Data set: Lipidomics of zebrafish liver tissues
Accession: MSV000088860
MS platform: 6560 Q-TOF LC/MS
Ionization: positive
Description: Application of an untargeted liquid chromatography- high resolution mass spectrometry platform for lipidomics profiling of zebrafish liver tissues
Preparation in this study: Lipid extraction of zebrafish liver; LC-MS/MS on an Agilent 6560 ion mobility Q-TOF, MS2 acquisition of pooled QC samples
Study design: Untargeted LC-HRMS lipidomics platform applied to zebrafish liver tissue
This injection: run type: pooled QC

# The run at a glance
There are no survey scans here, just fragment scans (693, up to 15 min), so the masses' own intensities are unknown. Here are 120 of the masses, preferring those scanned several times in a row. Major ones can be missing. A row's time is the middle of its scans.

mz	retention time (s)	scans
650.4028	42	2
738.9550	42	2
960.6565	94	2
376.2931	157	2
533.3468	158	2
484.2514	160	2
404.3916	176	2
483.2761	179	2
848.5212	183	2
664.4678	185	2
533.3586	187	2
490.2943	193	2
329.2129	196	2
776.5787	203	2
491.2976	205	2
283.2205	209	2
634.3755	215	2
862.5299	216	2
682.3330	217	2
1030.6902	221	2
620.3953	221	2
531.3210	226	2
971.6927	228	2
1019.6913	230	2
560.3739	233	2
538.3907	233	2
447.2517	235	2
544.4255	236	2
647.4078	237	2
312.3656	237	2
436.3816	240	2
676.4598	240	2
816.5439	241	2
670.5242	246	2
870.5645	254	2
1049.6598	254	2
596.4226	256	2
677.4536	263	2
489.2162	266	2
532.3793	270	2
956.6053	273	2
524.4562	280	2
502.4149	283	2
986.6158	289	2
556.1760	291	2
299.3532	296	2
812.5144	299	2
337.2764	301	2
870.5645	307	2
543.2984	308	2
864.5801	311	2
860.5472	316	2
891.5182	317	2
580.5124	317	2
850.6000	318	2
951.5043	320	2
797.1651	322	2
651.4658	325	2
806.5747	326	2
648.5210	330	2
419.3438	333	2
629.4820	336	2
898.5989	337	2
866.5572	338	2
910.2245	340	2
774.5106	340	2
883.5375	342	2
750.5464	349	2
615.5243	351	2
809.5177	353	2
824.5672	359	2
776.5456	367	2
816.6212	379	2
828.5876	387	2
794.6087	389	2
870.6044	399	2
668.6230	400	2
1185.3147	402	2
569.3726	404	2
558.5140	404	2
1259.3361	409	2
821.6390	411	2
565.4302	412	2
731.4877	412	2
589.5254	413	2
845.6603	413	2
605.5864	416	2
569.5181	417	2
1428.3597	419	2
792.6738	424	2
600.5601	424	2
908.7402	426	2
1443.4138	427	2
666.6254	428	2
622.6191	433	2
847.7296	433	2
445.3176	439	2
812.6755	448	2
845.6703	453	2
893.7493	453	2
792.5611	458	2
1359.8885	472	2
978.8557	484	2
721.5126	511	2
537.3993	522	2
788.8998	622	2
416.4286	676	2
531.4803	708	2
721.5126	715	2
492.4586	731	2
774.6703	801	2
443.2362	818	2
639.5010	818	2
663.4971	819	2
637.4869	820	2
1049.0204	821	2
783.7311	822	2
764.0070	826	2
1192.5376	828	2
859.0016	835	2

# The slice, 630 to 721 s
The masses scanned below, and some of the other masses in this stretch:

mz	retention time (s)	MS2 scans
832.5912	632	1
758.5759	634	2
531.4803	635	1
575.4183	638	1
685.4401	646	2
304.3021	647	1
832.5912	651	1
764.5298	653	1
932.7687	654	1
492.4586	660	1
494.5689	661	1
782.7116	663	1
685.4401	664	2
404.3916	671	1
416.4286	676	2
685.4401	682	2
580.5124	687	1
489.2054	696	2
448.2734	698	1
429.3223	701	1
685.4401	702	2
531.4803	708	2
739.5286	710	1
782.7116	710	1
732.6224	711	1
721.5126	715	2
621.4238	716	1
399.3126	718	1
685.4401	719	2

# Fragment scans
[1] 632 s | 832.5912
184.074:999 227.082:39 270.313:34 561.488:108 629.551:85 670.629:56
[M+H]+ of PC 40:7, C48H82NO8P (rule-based lipid annotation).
Annotated peaks:
184.074: C5H15NO4P+
561.488: C36H65O4+
629.551: C41H73O4+

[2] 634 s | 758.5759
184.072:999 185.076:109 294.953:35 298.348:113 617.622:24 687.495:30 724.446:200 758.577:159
Lipid: PC 34:2 (C42H80NO8P, [M+H]+). Sum composition; the individual chains are not resolved.
Annotated peaks:
184.072: C5H15NO4P+
298.348: C20H44N+
758.577: C42H81NO8P+ precursor

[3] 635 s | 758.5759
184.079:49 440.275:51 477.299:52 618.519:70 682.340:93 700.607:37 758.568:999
Ion formula probably C42H81NO8P+. This scan alone may not settle the call.

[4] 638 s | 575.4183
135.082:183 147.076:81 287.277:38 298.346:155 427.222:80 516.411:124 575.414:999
Ion formula probably C29H60NaO9+. This ion alone may not settle the call.

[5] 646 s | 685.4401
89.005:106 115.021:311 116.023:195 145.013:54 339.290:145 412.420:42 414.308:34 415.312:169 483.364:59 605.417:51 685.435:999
Ion formula C42H63NaO4P+; adduct and structure open. This ion alone may not settle the call.

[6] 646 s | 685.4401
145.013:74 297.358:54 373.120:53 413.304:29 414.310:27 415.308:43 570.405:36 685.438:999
Ion formula C42H63NaO4P+; adduct and structure open. This ion alone may not settle the call.

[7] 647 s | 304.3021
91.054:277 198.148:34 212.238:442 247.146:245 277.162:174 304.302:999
Ion formula C21H38N+; adduct and structure open. Estimated probability 1.00.
Annotated peaks:
91.054: C7H7+
212.238: C14H30N+ (loss of C7H8)
304.302: C21H38N+ precursor

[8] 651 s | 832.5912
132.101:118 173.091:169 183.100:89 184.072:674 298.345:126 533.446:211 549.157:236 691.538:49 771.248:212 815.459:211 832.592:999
phosphatidylcholine; PC 40:7; C48H82NO8P; [M+H]+.
Annotated peaks:
132.101: C6H14NO2+
298.345: C20H44N+
832.592: C48H83NO8P+ precursor

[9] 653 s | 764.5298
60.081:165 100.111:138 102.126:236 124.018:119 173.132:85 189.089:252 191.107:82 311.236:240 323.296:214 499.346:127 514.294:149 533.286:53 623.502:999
[M+H]+ of PE 38:6, C43H74NO8P (rule-based lipid annotation).
Annotated peaks:
100.111: C6H14N+
173.132: C13H17+
191.107: C12H15O2+
323.296: C21H39O2+
514.294: C26H45NO7P+
623.502: C41H67O4+ (loss of C2H8NO4P)

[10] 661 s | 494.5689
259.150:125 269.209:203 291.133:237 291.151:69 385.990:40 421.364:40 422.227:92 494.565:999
Ion formula probably C34H72N+.

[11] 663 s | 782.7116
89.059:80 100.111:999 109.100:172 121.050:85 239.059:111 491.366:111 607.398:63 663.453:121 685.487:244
Fragments with one fitting formula: 100.111 C6H14N+, 89.059 C4H9O2+.

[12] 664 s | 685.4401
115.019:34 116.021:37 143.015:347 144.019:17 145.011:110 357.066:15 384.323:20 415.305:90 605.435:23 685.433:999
Ion formula C42H63NaO4P+; adduct and structure open. This ion alone may not settle the call.

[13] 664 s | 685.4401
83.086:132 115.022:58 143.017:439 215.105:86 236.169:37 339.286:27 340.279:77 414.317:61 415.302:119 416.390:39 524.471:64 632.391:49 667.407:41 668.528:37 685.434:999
Ion formula C42H63NaO4P+; adduct and structure open. This ion alone may not settle the call.

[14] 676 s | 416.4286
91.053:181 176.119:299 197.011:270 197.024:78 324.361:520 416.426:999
Ion formula C29H54N+; adduct and structure open. Estimated probability 0.97. Likely class: Benzene and substituted derivatives.
Annotated peaks:
91.053: C7H7+
324.361: C22H46N+ (loss of C7H8)
416.426: C29H54N+ precursor
Structure candidates, most likely first:
benzyl-icosyl-dimethylazanium, CCCCCCCCCCCCCCCCCCCC[N+](C)(C)Cc1ccccc1 as [M]+ 26%
N-benzyldocosan-1-amine, CCCCCCCCCCCCCCCCCCCCCCNCc1ccccc1 as [M+H]+ 20%
benzyl-methyl-octadecyl-propylazanium, CCCCCCCCCCCCCCCCCC[N+](C)(CCC)Cc1ccccc1 as [M]+ 11%
benzyl-dimethyl-(2-methylnonadecyl)azanium, CCCCCCCCCCCCCCCCCC(C)C[N+](C)(C)Cc1ccccc1 as [M]+ 10%
benzyl-icosan-3-yl-dimethylazanium, CCCCCCCCCCCCCCCCCC(CC)[N+](C)(C)Cc1ccccc1 as [M]+ 7%
none of these 26%

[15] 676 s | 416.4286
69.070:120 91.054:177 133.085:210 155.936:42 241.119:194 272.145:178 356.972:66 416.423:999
Ion formula C29H54N+; adduct and structure open. This scan alone may not settle the call.

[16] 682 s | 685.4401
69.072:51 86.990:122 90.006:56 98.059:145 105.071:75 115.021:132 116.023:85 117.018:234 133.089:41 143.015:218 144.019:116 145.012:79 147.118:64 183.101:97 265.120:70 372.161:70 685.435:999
Ion formula C42H63NaO4P+; adduct and structure open. This ion alone may not settle the call.

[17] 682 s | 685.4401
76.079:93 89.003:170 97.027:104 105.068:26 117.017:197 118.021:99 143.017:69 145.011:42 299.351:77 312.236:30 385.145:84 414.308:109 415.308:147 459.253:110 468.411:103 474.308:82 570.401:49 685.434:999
Ion formula probably C42H63NaO4P+. This ion alone may not settle the call.

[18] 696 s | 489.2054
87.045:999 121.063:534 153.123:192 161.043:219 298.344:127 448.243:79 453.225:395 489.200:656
Mass differences fit HCl to 453.225. Fragments with one fitting formula: 87.045 C4H7O2+.

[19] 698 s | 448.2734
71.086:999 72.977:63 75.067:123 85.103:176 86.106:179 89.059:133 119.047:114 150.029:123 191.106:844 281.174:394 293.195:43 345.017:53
Fragments with one fitting formula: 89.059 C4H9O2+, 71.086 C5H11+.

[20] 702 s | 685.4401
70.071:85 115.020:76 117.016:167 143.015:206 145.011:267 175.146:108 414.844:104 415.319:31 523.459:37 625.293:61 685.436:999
Ion formula probably C42H63NaO4P+. This ion alone may not settle the call.

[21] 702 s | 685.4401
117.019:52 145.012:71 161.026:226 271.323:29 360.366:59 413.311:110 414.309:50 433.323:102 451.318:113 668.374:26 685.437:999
Ion formula probably C42H63NaO4P+. This ion alone may not settle the call.

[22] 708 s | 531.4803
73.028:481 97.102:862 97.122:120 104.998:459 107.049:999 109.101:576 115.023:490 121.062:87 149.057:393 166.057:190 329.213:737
Fragments with one fitting formula: 109.101 C8H13+, 97.102 C7H13+, 73.028 C3H5O2+.

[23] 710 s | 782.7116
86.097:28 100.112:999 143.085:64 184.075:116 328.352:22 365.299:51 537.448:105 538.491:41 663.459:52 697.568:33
Fragments with one fitting formula: 143.085 C11H11+, 100.112 C6H14N+.

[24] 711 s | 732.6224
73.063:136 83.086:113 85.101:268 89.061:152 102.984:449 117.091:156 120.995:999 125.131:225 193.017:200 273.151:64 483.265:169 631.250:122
Fragments with one fitting formula: 125.131 C9H17+, 85.101 C6H13+, 83.086 C6H11+.

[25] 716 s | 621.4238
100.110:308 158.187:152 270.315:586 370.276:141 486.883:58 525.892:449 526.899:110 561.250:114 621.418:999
Ion formula probably C30H62NaO11+. This ion alone may not settle the call. Some main peaks are unassigned, so the spectrum may be mixed.

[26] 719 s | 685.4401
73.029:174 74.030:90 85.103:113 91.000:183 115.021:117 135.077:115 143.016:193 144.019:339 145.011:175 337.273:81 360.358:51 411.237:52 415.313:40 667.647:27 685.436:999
Ion formula probably C42H63NaO4P+. This ion alone may not settle the call.

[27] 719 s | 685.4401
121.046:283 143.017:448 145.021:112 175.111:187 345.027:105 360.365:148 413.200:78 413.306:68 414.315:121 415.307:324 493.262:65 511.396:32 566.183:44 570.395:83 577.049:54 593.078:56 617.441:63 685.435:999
Ion formula probably C42H63NaO4P+. This ion alone may not settle the call.

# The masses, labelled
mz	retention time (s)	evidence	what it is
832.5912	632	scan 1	PC 40:7, C48H82NO8P [M+H]+
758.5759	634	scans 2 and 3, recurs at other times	PC 34:2, C42H80NO8P [M+H]+ (perhaps background, or a peak's tail)
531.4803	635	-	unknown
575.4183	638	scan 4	tentatively C29H60NaO9+
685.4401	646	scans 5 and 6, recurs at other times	probably C42H63NaO4P+ (perhaps background, or a peak's tail)
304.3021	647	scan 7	C21H38N+
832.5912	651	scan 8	PC 40:7, C48H82NO8P [M+H]+
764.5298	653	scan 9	PE 38:6, C43H74NO8P [M+H]+
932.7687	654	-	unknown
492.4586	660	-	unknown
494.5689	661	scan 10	tentatively C34H72N+
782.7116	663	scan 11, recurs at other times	unknown (perhaps background, or a peak's tail)
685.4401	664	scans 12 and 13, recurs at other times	probably C42H63NaO4P+ (perhaps background, or a peak's tail)
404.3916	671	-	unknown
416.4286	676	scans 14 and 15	C29H54N+
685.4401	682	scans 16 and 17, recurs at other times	probably C42H63NaO4P+ (perhaps background, or a peak's tail)
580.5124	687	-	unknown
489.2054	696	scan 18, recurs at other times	unknown (perhaps background, or a peak's tail)
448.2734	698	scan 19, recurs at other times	unknown (perhaps background, or a peak's tail)
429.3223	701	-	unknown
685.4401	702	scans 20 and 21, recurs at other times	tentatively C42H63NaO4P+ (perhaps background, or a peak's tail)
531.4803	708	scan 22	unknown
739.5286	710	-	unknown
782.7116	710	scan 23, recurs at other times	unknown (perhaps background, or a peak's tail)
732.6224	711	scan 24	unknown
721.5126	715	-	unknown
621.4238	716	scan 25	tentatively C30H62NaO11+ (the spectrum may be mixed)
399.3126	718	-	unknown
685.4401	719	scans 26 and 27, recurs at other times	tentatively C42H63NaO4P+ (perhaps background, or a peak's tail)